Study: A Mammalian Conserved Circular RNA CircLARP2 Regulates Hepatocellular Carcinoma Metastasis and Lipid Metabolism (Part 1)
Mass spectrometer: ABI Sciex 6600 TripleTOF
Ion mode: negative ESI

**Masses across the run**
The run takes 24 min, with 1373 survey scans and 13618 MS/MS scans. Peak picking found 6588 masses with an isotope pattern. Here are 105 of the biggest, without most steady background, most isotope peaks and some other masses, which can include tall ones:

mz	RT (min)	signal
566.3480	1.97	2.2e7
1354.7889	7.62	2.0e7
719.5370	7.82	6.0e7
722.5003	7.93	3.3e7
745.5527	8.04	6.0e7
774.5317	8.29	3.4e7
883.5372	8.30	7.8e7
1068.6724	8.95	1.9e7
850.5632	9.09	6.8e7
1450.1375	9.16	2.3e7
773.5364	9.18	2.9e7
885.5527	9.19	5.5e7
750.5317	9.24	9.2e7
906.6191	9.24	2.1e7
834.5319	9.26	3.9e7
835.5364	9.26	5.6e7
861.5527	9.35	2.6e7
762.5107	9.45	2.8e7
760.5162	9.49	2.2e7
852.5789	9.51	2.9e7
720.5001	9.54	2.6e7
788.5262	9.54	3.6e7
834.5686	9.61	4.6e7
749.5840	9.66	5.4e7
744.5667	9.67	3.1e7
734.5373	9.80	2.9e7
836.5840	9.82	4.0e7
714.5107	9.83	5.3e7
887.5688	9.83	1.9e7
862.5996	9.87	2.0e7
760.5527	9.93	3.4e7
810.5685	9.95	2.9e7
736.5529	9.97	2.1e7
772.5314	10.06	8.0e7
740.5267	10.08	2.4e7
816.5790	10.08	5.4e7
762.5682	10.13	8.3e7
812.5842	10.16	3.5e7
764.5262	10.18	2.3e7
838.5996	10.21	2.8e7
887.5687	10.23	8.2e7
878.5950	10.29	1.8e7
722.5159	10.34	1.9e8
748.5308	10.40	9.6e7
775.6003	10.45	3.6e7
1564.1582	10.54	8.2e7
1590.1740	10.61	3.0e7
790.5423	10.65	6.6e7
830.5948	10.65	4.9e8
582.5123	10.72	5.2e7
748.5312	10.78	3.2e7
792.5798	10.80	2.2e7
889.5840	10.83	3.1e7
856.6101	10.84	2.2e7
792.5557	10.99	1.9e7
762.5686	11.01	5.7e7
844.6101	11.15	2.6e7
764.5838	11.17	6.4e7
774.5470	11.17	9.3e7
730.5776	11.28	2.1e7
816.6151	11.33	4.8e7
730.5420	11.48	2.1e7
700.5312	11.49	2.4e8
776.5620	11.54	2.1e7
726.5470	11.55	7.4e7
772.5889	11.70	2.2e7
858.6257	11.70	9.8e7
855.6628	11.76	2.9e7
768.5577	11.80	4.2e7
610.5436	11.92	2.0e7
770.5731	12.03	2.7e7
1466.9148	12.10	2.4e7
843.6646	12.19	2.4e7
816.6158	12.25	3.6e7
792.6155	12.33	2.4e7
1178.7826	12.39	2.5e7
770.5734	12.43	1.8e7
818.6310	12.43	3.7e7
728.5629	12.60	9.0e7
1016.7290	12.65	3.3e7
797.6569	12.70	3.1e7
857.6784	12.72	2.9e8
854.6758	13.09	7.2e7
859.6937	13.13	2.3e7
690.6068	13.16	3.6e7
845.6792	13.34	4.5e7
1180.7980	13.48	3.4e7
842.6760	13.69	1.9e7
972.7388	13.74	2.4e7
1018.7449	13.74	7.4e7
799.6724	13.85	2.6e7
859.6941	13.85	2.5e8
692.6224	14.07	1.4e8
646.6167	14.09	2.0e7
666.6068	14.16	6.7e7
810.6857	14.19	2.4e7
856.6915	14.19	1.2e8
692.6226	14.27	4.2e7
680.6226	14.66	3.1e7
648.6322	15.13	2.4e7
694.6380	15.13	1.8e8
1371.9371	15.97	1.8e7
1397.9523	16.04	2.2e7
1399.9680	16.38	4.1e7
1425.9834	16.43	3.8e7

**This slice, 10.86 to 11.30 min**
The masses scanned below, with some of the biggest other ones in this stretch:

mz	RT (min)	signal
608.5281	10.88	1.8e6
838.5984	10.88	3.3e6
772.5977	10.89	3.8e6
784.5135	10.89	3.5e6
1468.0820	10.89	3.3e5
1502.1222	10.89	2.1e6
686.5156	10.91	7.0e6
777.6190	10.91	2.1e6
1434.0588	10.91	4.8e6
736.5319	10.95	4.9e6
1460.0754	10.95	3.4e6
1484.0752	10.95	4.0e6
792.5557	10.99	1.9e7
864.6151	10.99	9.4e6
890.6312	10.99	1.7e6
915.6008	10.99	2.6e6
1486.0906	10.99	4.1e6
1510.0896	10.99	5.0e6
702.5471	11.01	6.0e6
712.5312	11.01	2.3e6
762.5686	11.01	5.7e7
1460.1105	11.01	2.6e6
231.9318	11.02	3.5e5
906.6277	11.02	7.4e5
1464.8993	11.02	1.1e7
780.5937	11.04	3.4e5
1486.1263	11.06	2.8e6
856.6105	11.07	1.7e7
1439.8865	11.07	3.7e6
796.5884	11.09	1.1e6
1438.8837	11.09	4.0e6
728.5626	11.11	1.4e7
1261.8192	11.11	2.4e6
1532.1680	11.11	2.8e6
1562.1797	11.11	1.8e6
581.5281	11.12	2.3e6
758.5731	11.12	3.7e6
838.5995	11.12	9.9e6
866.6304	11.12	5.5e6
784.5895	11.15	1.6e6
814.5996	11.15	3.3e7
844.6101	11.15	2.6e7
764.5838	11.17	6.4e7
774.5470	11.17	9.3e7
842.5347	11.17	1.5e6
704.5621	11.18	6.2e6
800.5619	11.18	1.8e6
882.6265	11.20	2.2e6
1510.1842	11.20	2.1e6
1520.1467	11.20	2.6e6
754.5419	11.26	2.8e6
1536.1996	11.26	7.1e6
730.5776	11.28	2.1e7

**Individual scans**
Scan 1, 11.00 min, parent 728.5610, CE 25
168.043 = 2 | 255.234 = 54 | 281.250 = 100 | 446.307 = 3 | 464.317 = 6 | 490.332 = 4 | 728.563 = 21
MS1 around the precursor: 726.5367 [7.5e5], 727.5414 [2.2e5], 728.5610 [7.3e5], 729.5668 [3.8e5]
Likely formula C41H80NO7P ([M-H]-, ion C41H79NO7P-).
Peak assignments:
- m/z 728.563 C41H79NO7P- precursor
- m/z 464.317 C23H47NO6P-
- m/z 281.250 C18H33O2-
- m/z 255.234 C16H31O2-

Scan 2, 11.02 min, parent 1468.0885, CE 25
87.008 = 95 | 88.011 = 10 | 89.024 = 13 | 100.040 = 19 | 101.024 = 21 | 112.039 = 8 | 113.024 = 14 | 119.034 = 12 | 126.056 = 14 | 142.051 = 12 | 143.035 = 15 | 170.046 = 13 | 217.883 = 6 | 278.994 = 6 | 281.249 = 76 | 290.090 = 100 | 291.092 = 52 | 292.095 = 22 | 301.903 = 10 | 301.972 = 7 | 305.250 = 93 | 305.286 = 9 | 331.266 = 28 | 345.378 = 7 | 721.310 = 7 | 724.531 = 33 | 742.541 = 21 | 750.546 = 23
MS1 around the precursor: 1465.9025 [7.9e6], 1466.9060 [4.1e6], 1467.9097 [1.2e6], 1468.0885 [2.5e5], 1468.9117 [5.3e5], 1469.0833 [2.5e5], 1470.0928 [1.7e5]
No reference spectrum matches. Formula: undetermined. The spectrum may be mixed.

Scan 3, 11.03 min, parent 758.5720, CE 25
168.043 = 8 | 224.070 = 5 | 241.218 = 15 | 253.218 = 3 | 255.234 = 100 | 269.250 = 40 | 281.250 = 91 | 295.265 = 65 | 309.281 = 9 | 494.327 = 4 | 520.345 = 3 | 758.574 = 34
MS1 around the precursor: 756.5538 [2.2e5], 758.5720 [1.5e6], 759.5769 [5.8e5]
Likely formula C42H82NO8P ([M-H]-, ion C42H81NO8P-). Class: Glycerophospholipids.
Peak assignments:
- m/z 758.574 C42H81NO8P- precursor
- m/z 309.281 C20H37O2-
- m/z 295.265 C19H35O2-
- m/z 281.250 C18H33O2-
- m/z 269.250 C17H33O2-
- m/z 255.234 C16H31O2-
- m/z 241.218 C15H29O2-
- m/z 224.070 C7H15NO5P-
- m/z 168.043 C4H11NO4P-

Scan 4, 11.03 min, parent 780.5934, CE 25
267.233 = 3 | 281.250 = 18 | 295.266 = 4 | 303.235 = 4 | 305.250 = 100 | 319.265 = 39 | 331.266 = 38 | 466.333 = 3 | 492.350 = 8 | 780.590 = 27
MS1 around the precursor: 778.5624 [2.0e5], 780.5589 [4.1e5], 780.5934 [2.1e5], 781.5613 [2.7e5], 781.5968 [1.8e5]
Likely formula C45H84NO7P ([M-H]-, ion C45H83NO7P-).
Peak assignments:
- m/z 780.590 C45H83NO7P- precursor
- m/z 331.266 C22H35O2-
- m/z 319.265 C21H35O2-
- m/z 305.250 C20H33O2-
- m/z 281.250 C18H33O2-

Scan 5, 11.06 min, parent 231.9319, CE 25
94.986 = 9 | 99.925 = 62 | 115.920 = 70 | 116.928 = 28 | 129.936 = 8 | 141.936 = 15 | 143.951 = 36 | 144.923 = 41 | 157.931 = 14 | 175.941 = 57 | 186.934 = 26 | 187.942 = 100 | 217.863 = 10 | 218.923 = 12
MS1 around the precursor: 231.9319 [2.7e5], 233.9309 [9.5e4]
Likely inorganic or metal-containing ion.

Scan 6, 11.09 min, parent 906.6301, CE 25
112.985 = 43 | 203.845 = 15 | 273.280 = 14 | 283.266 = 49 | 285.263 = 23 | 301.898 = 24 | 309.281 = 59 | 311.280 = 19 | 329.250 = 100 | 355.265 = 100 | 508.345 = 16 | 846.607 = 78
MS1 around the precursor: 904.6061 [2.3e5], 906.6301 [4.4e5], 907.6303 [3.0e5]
Likely formula C50H88NO8P ([M+HCOO]-, ion C51H89NO10P-). Class: Glycerophospholipids.
Peak assignments:
- m/z 846.607 C49H85NO8P- loss of C2H4O2
- m/z 508.345 C32H46NO4-
- m/z 355.265 C24H35O2-
- m/z 329.250 C22H33O2-
- m/z 309.281 C20H37O2-
- m/z 273.280 C17H37O2-

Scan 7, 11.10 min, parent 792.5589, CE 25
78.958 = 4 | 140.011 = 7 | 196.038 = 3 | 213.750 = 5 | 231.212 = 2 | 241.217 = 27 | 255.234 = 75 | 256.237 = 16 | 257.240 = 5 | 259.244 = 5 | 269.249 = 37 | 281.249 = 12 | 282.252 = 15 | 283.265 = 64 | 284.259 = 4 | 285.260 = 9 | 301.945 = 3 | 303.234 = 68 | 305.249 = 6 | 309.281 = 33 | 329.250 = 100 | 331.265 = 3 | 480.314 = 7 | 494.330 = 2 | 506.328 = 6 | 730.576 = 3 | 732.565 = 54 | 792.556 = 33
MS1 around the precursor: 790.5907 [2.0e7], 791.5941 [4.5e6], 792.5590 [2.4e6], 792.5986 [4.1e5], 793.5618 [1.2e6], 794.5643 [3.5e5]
Level 3: PE 40:5 | C45H80NO8P | [M-H]-.
Peak assignments:
- m/z 792.556 C45H79NO8P- precursor
- m/z 506.328 C25H49NO7P-
- m/z 329.250 C22H33O2-
- m/z 309.281 C20H37O2-
- m/z 305.249 C20H33O2-
- m/z 303.234 C20H31O2-
- m/z 285.260 C21H33-
- m/z 283.265 C18H35O2-
- m/z 281.249 C18H33O2-
- m/z 269.249 C17H33O2-
- m/z 259.244 C19H31-
- m/z 255.234 C16H31O2-
- m/z 241.217 C15H29O2-

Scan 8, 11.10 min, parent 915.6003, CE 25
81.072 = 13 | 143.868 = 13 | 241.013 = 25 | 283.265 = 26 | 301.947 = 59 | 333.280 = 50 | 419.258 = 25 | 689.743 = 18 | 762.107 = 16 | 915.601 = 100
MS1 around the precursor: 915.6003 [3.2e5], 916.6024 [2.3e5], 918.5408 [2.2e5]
[M-H]- of PI 18:0_22:3, C49H89O13P (rule-based lipid annotation).
Peak assignments:
- m/z 915.601 C49H88O13P- precursor
- m/z 419.258 C21H40O6P-
- m/z 333.280 C22H37O2-
- m/z 283.265 C18H35O2-
- m/z 241.013 C6H10O8P-
- m/z 81.072 C6H9-

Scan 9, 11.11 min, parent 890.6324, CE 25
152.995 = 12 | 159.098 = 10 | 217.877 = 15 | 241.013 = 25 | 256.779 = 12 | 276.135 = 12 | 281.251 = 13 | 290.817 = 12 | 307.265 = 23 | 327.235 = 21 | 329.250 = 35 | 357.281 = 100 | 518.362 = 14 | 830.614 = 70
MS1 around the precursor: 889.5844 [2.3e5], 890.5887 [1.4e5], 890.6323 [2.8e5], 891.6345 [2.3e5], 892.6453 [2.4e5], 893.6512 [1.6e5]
Lipid PC O-42:7 (C50H88NO7P, [M+HCOO]-); chains and positions are not fixed.
Peak assignments:
- m/z 518.362 C27H53NO6P-
- m/z 357.281 C24H37O2-
- m/z 329.250 C22H33O2-
- m/z 327.235 C22H31O2-
- m/z 307.265 C20H35O2-
- m/z 241.013 C6H10O8P-

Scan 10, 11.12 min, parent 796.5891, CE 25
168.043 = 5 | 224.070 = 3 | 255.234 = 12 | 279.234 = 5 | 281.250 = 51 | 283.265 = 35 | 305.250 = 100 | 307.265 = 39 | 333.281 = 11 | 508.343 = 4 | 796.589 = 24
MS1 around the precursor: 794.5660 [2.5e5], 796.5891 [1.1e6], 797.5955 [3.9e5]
Likely formula C45H84NO8P ([M-H]-, ion C45H83NO8P-).
Peak assignments:
- m/z 796.589 C45H83NO8P- precursor
- m/z 508.343 C25H51NO7P-
- m/z 333.281 C22H37O2-
- m/z 307.265 C20H35O2-
- m/z 305.250 C20H33O2-
- m/z 283.265 C18H35O2-
- m/z 281.250 C18H33O2-
- m/z 279.234 C18H31O2-
- m/z 255.234 C16H31O2-
- m/z 168.043 C4H11NO4P-
Structure candidates for C45H84NO8P [M-H]-, most likely first:
- CCCCCCCCC=CCC=CCC=CCCCC(=O)OC(COC(=O)CCCCCCCCCCCCCCCCC)COP(=O)(O)OCCN(C)C, p=0.22
- CCCCCCCCC=CCC=CCC=CCCCC(=O)OCC(COP(=O)(O)OCCN(C)C)OC(=O)CCCCCCCCCCCCCCCCC, p=0.06
- none of these, p=0.72

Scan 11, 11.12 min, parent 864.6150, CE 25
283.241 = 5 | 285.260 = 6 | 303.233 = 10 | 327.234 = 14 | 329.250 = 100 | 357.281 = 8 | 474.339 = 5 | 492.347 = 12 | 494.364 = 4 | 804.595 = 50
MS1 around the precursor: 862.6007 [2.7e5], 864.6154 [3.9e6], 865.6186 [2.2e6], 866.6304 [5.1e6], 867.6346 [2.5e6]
Likely formula C48H86NO7P ([M+HCOO]-, ion C49H87NO9P-).
Peak assignments:
- m/z 804.595 C47H83NO7P- loss of C2H4O2
- m/z 492.347 C25H51NO6P-
- m/z 474.339 C32H44NO2-
- m/z 357.281 C24H37O2-
- m/z 329.250 C22H33O2-
- m/z 327.234 C22H31O2-
- m/z 303.233 C20H31O2-
- m/z 285.260 C21H33-

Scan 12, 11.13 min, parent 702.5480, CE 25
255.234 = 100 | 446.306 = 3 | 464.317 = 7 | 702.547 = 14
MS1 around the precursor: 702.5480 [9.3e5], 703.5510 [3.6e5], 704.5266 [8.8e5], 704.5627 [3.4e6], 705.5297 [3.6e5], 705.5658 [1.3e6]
Likely formula C39H78NO7P ([M-H]-, ion C39H77NO7P-).
Peak assignments:
- m/z 702.547 C39H77NO7P- precursor
- m/z 464.317 C23H47NO6P-
- m/z 255.234 C16H31O2-

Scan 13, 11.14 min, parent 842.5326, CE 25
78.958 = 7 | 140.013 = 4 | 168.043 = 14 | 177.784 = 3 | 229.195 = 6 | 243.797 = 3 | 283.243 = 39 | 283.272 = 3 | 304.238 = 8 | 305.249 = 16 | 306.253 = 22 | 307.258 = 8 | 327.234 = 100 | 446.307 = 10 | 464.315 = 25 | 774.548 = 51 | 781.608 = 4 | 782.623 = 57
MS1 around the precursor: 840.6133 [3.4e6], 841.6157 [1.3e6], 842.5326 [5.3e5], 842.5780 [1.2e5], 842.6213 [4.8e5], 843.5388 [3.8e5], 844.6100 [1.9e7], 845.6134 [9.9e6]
A weak lead: PE O-40:7, C45H78NO7P, [M-H+HCOONa]-. Another ion of the same compound would help confirm this. The spectrum may be mixed.
Peak assignments:
- m/z 774.548 C45H77NO7P- loss of CHNaO2
- m/z 446.307 C30H40NO2-
- m/z 327.234 C22H31O2-
- m/z 305.249 C20H33O2-

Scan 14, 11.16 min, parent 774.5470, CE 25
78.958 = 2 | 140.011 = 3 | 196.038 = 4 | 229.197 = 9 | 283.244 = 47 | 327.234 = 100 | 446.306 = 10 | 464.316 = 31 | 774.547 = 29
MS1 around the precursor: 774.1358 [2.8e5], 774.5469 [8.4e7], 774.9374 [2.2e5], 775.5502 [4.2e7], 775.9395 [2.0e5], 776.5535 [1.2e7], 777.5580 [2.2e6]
Appears at about the same time as scan 13, and the two masses fit one molecule, C45H78NO7P, as [M-H+HCOONa]- there and [M-H]- here. The ion is then C45H77NO7P-.
Peak assignments:
- m/z 774.547 C45H77NO7P- precursor
- m/z 464.316 C23H47NO6P-
- m/z 446.306 C23H45NO5P-
- m/z 327.234 C22H31O2-
- m/z 283.244 C21H31-
- m/z 229.197 C17H25-

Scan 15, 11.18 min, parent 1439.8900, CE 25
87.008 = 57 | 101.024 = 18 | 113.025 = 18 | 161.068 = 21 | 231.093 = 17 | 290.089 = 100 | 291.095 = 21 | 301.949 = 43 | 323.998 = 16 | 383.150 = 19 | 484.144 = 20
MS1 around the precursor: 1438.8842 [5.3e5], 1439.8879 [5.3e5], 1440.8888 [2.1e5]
[M-H]- of C71H129N3O26; a weak lead is GM2 d20:1/20:0, CCCCCCCCCCCCCCCC=CC(O)C(COC1OC(CO)C(OC2OC(CO)C(OC3OC(CO)C(O)C(O)C3NC(C)=O)C(OC3(C(=O)O)CC(O)C(NC(C)=O)C(C(O)C(O)CO)O3)C2O)C(O)C1O)NC(=O)CCCCCCCCCCCCCCCCCCC or something close to it. What was isolated is the M+1 isotope of that ion.

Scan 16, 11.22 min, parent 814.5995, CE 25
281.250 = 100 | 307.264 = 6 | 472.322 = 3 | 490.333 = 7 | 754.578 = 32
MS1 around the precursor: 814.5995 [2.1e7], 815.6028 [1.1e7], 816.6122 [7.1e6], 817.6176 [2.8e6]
Likely formula C44H84NO7P ([M+HCOO]-, ion C45H85NO9P-).
Peak assignments:
- m/z 754.578 C43H81NO7P- loss of C2H4O2
- m/z 490.333 C25H49NO6P-
- m/z 307.264 C20H35O2-
- m/z 281.250 C18H33O2-

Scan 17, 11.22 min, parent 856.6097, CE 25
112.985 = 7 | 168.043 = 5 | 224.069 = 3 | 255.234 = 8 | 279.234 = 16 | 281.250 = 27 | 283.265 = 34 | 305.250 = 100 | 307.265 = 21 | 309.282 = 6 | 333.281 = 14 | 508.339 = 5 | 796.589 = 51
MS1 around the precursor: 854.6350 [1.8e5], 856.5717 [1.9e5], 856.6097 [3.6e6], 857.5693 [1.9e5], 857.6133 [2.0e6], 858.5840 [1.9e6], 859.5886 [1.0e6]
[M+HCOO]- of PC 38:3, C46H86NO8P (rule-based lipid annotation).
Peak assignments:
- m/z 796.589 C45H83NO8P- loss of C2H4O2
- m/z 333.281 C22H37O2-
- m/z 309.282 C20H37O2-
- m/z 307.265 C20H35O2-
- m/z 305.250 C20H33O2-
- m/z 283.265 C18H35O2-
- m/z 281.250 C18H33O2-
- m/z 279.234 C18H31O2-
- m/z 255.234 C16H31O2-

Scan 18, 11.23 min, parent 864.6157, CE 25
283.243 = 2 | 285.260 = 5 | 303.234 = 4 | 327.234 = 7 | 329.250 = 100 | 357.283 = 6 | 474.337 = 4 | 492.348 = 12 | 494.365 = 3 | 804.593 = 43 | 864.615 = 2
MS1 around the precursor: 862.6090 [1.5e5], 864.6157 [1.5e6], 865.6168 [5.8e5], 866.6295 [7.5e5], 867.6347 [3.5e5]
Likely formula C48H86NO7P ([M+HCOO]-, ion C49H87NO9P-).
Peak assignments:
- m/z 864.615 C49H87NO9P- precursor
- m/z 804.593 C47H83NO7P- loss of C2H4O2
- m/z 492.348 C25H51NO6P-
- m/z 329.250 C22H33O2-
- m/z 327.234 C22H31O2-
- m/z 303.234 C20H31O2-
- m/z 285.260 C21H33-

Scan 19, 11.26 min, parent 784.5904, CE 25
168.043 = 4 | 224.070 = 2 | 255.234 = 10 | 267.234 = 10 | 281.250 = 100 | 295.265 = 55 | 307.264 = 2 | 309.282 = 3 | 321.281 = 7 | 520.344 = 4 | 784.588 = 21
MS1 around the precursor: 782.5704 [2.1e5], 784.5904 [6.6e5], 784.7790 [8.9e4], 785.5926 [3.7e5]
Likely formula C44H84NO8P ([M-H]-, ion C44H83NO8P-).
Peak assignments:
- m/z 784.588 C44H83NO8P- precursor
- m/z 321.281 C21H37O2-
- m/z 295.265 C19H35O2-
- m/z 281.250 C18H33O2-
- m/z 267.234 C17H31O2-
- m/z 255.234 C16H31O2-

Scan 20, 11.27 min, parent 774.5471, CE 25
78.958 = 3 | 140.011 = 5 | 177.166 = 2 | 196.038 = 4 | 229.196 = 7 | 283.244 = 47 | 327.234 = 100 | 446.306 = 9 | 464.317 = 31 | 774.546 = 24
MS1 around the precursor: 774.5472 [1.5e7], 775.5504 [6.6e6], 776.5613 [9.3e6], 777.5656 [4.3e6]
Comes out with scan 13, and together they fit one molecule, C45H78NO7P, as [M-H+HCOONa]- there and [M-H]- here. The ion is then C45H77NO7P-.
Peak assignments:
- m/z 774.546 C45H77NO7P- precursor
- m/z 464.317 C23H47NO6P-
- m/z 446.306 C23H45NO5P-
- m/z 327.234 C22H31O2-
- m/z 283.244 C21H31-
- m/z 229.196 C17H25-
- m/z 196.038 C5H11NO5P-
- m/z 140.011 C2H7NO4P-

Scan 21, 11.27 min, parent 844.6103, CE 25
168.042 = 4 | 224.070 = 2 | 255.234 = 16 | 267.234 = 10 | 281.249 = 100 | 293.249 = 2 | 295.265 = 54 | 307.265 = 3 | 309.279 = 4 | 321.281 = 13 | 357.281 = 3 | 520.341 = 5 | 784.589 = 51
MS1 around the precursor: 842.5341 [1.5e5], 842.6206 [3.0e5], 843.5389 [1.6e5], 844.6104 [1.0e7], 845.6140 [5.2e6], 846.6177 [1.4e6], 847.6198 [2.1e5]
PC 18:1_19:1, C45H86NO8P, [M+HCOO]-; phosphatidylcholine by its class-specific fragments.
Peak assignments:
- m/z 784.589 C44H83NO8P- loss of C2H4O2
- m/z 520.341 C26H51NO7P-
- m/z 321.281 C21H37O2-
- m/z 295.265 C19H35O2-
- m/z 281.249 C18H33O2-
- m/z 267.234 C17H31O2-
- m/z 255.234 C16H31O2-

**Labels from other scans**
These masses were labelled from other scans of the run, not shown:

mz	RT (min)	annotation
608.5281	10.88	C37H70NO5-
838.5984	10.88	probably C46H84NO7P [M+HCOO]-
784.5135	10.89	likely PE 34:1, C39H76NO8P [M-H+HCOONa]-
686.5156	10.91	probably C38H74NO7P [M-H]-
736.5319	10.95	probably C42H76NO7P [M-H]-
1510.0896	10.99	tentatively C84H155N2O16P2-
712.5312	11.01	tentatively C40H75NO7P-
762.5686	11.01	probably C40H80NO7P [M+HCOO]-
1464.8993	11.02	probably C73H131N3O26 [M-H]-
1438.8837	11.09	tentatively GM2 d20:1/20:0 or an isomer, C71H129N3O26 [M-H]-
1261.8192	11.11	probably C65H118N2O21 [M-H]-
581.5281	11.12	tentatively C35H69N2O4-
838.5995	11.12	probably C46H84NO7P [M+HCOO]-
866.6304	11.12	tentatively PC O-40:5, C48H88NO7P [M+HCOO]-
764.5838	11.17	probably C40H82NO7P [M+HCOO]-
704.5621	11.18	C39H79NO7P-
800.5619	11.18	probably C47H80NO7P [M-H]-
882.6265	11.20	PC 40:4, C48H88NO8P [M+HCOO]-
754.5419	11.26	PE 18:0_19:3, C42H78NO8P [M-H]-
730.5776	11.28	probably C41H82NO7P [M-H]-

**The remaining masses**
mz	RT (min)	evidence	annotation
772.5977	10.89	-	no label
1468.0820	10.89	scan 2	no label
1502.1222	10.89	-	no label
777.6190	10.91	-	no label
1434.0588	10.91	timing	probably [2M-H]- of the molecule that gives 784.5135 (likely PE 34:1)
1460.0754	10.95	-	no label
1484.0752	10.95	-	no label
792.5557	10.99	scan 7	PE 40:5, C45H80NO8P [M-H]-
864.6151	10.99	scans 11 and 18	probably C48H86NO7P [M+HCOO]-
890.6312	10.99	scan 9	PC O-42:7, C50H88NO7P [M+HCOO]-
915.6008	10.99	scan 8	PI 18:0_22:3, C49H89O13P [M-H]-
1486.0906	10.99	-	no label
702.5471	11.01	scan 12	probably C39H78NO7P [M-H]-
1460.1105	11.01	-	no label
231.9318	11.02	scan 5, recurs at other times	probably an inorganic or metal-containing ion (perhaps background, or a peak's tail)
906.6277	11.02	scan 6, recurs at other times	probably C50H88NO8P [M+HCOO]- (perhaps background, or a peak's tail)
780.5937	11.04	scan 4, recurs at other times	probably C45H84NO7P [M-H]- (perhaps background, or a peak's tail)
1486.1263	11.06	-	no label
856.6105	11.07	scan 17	PC 38:3, C46H86NO8P [M+HCOO]-
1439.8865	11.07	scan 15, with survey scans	probably an isotope peak of 1438.8837
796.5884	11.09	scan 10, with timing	C45H83NO8P-, probably an in-source fragment of the molecule that gives 856.6105 (PC 38:3)
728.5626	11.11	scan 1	probably C41H80NO7P [M-H]-
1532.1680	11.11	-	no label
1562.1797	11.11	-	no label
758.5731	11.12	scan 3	probably C42H82NO8P [M-H]-
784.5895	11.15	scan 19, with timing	C44H83NO8P-, probably an in-source fragment of the molecule that gives 844.6101 (PC 18:1_19:1)
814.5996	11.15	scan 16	probably C44H84NO7P [M+HCOO]-
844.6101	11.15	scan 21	PC 18:1_19:1, C45H86NO8P [M+HCOO]-
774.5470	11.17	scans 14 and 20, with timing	probably [M-H]- of the molecule that gives 842.5347 (tentatively PE O-40:7)
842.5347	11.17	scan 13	tentatively PE O-40:7, C45H78NO7P [M-H+HCOONa]- (the spectrum may be mixed)
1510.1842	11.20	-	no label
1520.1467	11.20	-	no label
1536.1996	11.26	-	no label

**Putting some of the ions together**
- At 10.89 min, 2 masses probably come from one molecule, likely PE 34:1 (C39H76NO8P): 784.5135 [M-H+HCOONa]- and 1434.0588 [2M-H]-.
- At 11.07 min, 2 masses probably come from one molecule, PC 38:3 (C46H86NO8P): 856.6105 [M+HCOO]- and 796.5884 fragment.
- At 11.15 min, 2 masses probably come from one molecule, PC 18:1_19:1 (C45H86NO8P): 844.6101 [M+HCOO]- and 784.5895 fragment.
- At 11.17 min, 2 masses probably come from one molecule, tentatively PE O-40:7 (C45H78NO7P): 842.5347 [M-H+HCOONa]- and 774.5470 [M-H]-.